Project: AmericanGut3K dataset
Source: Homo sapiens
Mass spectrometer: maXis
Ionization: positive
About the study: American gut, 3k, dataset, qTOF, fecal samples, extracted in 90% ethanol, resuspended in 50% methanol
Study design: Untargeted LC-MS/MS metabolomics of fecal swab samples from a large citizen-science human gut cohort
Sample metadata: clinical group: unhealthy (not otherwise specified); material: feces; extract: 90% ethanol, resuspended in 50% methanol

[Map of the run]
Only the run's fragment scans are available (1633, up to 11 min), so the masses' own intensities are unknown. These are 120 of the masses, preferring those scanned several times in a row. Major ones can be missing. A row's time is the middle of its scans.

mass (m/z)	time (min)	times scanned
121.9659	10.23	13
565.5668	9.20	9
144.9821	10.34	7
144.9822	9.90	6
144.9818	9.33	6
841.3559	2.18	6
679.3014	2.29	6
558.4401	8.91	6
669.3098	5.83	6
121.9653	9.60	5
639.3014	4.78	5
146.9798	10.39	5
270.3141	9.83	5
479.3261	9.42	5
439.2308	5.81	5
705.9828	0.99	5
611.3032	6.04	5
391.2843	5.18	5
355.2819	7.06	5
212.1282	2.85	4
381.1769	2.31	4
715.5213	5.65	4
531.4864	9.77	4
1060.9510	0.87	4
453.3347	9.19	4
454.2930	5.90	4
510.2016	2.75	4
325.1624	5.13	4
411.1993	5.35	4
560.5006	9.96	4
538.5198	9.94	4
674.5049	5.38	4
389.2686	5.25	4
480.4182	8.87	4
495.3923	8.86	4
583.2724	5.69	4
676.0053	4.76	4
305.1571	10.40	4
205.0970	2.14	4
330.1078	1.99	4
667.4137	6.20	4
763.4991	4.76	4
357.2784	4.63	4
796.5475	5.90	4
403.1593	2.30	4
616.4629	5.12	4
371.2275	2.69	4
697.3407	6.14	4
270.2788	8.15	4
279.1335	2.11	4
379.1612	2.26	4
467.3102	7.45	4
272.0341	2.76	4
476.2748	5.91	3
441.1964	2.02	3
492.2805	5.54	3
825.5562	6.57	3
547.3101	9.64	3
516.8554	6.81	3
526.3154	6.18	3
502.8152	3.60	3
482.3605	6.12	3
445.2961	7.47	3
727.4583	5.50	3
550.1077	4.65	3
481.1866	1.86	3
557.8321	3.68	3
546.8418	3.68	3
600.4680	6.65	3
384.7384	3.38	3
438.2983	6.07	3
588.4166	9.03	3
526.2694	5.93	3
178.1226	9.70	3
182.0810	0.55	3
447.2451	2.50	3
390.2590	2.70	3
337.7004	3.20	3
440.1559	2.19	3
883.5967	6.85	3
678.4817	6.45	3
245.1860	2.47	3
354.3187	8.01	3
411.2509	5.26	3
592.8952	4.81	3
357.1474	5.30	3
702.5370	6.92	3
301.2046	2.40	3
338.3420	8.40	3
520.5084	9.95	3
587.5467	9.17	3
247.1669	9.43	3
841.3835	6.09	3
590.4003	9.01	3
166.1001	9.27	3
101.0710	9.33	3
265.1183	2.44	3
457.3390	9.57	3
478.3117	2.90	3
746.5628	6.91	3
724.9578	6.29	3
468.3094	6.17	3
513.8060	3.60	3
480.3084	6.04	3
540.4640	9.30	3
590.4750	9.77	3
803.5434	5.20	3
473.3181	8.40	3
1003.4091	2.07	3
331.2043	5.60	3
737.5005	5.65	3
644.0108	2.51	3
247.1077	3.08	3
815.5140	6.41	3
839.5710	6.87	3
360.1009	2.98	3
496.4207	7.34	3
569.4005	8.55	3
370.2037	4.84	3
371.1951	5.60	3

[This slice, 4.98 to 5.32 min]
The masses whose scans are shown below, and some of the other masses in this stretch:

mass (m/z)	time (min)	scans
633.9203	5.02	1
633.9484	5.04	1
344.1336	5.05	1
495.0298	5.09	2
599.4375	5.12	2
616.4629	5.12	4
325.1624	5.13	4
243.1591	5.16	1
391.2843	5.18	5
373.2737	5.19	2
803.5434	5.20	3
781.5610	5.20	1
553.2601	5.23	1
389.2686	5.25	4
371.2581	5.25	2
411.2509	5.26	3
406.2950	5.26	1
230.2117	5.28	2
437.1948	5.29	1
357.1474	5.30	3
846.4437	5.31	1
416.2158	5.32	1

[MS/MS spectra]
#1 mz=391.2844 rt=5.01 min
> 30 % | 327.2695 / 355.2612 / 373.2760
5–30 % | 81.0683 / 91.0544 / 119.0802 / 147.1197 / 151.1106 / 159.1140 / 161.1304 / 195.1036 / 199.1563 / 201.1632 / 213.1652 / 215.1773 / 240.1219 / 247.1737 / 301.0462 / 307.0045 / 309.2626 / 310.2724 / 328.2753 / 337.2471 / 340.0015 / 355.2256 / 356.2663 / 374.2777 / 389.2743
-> Ion formula C24H39O4+; adduct and structure open. A better scan would help confirm this.

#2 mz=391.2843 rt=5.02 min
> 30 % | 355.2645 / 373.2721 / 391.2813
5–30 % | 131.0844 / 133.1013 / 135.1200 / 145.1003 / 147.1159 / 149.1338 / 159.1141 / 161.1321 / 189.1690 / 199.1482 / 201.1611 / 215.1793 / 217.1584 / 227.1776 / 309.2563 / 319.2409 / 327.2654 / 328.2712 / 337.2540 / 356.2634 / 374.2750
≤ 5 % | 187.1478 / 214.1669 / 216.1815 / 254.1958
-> [M+H]+ of C24H38O4; best candidate, uncertain: 12-Ketolithocholic acid, CC(CCC(=O)O)C1CCC2C3CCC4CC(O)CCC4(C)C3CC(=O)C12C.

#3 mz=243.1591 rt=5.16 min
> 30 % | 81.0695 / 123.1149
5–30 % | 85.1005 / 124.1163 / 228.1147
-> Ion formula C13H23O4+; adduct and structure open. A better scan would help confirm this.

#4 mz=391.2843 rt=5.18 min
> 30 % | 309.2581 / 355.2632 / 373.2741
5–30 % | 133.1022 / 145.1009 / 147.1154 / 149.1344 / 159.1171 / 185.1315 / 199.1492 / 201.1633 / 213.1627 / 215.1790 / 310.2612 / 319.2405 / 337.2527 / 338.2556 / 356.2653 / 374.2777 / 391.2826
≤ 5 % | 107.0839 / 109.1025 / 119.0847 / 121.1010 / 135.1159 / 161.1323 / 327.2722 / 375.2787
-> [M+H]+ of C24H38O4; best candidate, uncertain: 12-Ketolithocholic acid, CC(CCC(=O)O)C1CCC2C3CCC4CC(O)CCC4(C)C3CC(=O)C12C. Confidence 0.60.
Structure candidates for C24H38O4 [M+H]+, most likely first: 12-Ketolithocholic acid, CC(CCC(=O)O)C1CCC2C3CCC4CC(O)CCC4(C)C3CC(=O)C12C 0.60; CC(CCC(=O)O)C1CCC2C3CCC4CCCCC4(C)C3C(=O)C(O)C12C 0.07; 3beta-Hydroxy-11-oxo-5beta-cholan-24-oic Acid, CC(CCC(=O)O)C1CCC2C3CCC4CC(O)CCC4(C)C3C(=O)CC12C 0.04; 3a,7k-chenodeoxy-cholic-acid, CC(CCC(=O)O)C1CCC2C3C(=O)CC4CC(O)CCC4(C)C3CCC12C 0.04; 7beta-Hydroxy-12-oxo-5beta-cholan-24-oic Acid, CC(CCC(=O)O)C1CCC2C3C(O)CC4CCCCC4(C)C3CC(=O)C12C 0.04; something else 0.21
Peak formulas, by exact mass: 119.0847: C9H11+; 121.1010: C9H13+; 145.1009: C11H13+; 147.1154: C11H15+; 159.1171: C12H15+; 161.1323: C12H17+; 185.1315: C14H17+; 201.1633: C15H21+; 213.1627: C16H21+; 215.1790: C16H23+; 319.2405: C24H31+; 337.2527: C24H33O+ loss of 3 H2O; 355.2632: C24H35O2+ loss of 2 H2O; 373.2741: C24H37O3+ loss of H2O; 391.2826: precursor

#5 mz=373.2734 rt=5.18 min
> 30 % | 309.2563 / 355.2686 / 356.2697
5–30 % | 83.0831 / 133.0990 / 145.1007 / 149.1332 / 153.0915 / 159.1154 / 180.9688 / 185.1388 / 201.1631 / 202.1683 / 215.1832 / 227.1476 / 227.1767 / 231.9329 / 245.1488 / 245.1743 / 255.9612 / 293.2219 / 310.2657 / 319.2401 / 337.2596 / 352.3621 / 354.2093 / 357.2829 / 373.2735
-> Elutes with scan 2, and the two masses fit one molecule, C24H38O4, as [M+H]+ there and [M+H-H2O]+ here. So this ion is probably C24H37O3+.

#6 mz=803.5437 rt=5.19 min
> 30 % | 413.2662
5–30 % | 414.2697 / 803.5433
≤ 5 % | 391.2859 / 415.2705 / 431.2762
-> Comes out with scan 2, and the two masses fit one molecule, C24H38O4, as [M+H]+ there and [2M+Na]+ here. That would make the ion C48H76NaO8+.

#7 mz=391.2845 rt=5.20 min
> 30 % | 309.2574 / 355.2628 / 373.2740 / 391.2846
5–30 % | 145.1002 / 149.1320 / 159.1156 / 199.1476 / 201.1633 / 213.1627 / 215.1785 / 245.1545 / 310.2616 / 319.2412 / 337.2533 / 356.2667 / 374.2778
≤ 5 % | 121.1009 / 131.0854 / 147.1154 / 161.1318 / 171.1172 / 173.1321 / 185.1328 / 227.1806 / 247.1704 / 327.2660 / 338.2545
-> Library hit: 12-Ketolithocholic acid; C24H38O4; [M+H]+; CC(CCC(=O)O)C1CCC2C3CCC4CC(O)CCC4(C)C3CC(=O)C12C.
Peak formulas, by exact mass: 145.1002: C11H13+; 149.1320: C11H17+; 161.1318: C12H17+; 199.1476: C15H19+; 201.1633: C15H21+; 213.1627: C16H21+; 215.1785: C16H23+; 309.2574: C23H33+; 319.2412: C24H31+; 327.2660: C23H35O+ loss of CH2O2 + H2O; 355.2628: C24H35O2+ loss of 2 H2O; 373.2740: C24H37O3+ loss of H2O; 391.2846: precursor

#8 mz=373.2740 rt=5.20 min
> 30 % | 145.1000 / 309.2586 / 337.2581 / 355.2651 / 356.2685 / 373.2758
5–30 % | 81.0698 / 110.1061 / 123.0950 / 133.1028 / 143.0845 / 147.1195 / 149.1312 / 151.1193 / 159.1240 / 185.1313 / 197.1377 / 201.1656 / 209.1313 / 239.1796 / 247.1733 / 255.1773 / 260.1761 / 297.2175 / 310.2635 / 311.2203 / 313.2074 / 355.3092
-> Appears at about the same time as scan 7, and together they fit one molecule, C24H38O4, as [M+H]+ there and [M+H-H2O]+ here. The ion is then C24H37O3+.

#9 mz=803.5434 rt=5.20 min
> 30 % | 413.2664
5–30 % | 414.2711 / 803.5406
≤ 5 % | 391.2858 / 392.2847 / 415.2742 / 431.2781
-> Comes out with scan 7, and together they fit one molecule, C24H38O4, as [M+H]+ there and [2M+Na]+ here. So this ion is probably C48H76NaO8+.

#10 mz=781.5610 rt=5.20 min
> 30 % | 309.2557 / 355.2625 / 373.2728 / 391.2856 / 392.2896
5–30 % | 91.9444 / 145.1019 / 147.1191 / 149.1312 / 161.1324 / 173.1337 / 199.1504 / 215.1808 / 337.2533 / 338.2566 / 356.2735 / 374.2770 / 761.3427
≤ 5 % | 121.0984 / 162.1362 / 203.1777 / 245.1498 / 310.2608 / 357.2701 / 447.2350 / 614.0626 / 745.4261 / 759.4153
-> Comes out with scan 7, and the two masses fit one molecule, C24H38O4, as [M+H]+ there and [2M+H]+ here. The ion is then C48H77O8+.
Peak formulas, by exact mass: 149.1312: C11H17+; 161.1324: C12H17+; 203.1777: C15H23+; 309.2557: C23H33+; 355.2625: C24H35O2+; 373.2728: C24H37O3+; 447.2350: C25H35O7+

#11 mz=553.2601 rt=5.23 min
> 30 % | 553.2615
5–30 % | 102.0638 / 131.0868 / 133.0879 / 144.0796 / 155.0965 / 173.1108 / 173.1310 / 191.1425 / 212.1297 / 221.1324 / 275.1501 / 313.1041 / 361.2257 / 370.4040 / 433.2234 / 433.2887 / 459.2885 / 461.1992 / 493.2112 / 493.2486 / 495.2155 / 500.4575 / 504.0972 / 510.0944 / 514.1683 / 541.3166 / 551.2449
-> Ion formula probably C26H42NaO11+. A better scan would help confirm this.

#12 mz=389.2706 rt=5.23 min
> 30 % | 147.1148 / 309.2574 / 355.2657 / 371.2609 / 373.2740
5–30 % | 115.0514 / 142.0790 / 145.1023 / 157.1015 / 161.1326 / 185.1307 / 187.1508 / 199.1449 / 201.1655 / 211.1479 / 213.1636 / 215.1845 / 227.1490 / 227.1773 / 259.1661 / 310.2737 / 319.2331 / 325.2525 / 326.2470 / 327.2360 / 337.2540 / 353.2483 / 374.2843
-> Ion formula probably C24H37O4+. A better scan would help confirm this.

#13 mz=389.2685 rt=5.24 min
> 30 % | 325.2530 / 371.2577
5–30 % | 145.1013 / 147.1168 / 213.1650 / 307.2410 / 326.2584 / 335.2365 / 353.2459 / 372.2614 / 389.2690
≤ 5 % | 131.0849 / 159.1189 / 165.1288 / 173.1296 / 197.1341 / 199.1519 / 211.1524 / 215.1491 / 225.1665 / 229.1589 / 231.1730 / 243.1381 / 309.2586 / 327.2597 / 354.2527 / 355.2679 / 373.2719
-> Ion formula C24H37O4+; adduct and structure open. Confidence 1.00. Class: Steroids and steroid derivatives.
Peak formulas, by exact mass: 145.1013: C11H13+; 147.1168: C11H15+; 307.2410: C23H31+; 325.2530: C23H33O+ loss of CH2O2 + H2O; 335.2365: C24H31O+ loss of 3 H2O; 353.2459: C24H33O2+ loss of 2 H2O; 371.2577: C24H35O3+ loss of H2O; 389.2690: precursor

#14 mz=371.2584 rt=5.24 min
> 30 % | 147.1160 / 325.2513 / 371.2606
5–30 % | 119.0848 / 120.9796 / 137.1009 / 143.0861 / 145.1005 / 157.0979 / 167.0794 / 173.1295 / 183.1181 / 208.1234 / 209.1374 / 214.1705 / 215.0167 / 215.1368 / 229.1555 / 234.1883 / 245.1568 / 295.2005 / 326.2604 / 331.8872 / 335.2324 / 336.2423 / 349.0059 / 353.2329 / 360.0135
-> Candidate ion formulas, none certain: C24H35O3+ 0.71. If C24H35O3+: peaks explained: 325.2513 C23H33O+, 147.1160 C11H15+, 145.1005 C11H13+, 119.0848 C9H11+. Precursor loses CH2O2 to 325.2513.

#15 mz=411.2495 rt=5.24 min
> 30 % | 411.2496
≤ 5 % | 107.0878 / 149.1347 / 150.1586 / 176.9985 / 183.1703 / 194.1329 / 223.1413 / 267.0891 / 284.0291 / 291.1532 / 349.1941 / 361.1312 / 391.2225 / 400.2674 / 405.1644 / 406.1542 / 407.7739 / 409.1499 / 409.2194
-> Ion formula probably C24H36NaO4+. A better scan would help confirm this.

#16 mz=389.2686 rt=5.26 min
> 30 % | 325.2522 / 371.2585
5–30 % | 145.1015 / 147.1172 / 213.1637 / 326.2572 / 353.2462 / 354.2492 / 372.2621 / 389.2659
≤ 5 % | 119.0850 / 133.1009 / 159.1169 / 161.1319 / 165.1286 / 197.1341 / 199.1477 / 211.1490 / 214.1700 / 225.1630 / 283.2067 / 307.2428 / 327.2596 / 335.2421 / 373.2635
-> Ion formula C24H37O4+; adduct and structure open. A better scan would help confirm this.

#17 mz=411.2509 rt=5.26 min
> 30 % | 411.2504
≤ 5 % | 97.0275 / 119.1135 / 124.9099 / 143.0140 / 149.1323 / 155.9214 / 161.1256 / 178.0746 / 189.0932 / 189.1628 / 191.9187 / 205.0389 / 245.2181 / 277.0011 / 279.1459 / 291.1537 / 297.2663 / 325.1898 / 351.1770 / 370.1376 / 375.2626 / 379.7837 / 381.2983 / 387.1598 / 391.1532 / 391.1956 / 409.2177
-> Ion formula probably C24H36NaO4+. A better scan would help confirm this.

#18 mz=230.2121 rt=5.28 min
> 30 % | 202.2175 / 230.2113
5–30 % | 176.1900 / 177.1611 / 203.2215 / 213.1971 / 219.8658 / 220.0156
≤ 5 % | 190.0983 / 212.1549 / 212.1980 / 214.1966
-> Ion formula C13H28NO2+; adduct and structure open. A better scan would help confirm this.

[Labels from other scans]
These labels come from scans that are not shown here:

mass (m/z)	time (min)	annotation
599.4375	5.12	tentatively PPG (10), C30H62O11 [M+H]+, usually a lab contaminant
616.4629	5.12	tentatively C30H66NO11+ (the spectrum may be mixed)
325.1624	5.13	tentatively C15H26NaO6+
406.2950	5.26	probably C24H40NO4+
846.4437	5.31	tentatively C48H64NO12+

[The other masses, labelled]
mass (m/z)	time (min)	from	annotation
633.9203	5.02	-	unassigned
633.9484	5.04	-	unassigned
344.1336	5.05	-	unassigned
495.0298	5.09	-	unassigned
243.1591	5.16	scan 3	probably C13H23O4+
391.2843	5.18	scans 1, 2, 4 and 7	putatively 12-Ketolithocholic acid, C24H38O4 [M+H]+
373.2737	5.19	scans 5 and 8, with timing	probably [M+H-H2O]+ of the molecule that gives 391.2843 (putatively 12-Ketolithocholic acid)
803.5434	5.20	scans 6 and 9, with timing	probably [2M+Na]+ of the molecule that gives 391.2843 (putatively 12-Ketolithocholic acid)
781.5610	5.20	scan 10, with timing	probably [2M+H]+ of the molecule that gives 391.2843 (putatively 12-Ketolithocholic acid)
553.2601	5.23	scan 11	tentatively C26H42NaO11+
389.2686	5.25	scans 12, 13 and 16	tentatively C24H37O4+
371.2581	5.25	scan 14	unassigned
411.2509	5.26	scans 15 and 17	tentatively C24H36NaO4+
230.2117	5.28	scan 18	probably C13H28NO2+
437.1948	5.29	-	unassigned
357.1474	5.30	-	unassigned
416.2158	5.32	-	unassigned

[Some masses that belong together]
- At 5.18 min, 4 masses probably come from one molecule, putatively 12-Ketolithocholic acid (C24H38O4): 391.2843 [M+H]+, 373.2737 [M+H-H2O]+, 781.5610 [2M+H]+ and 803.5434 [2M+Na]+.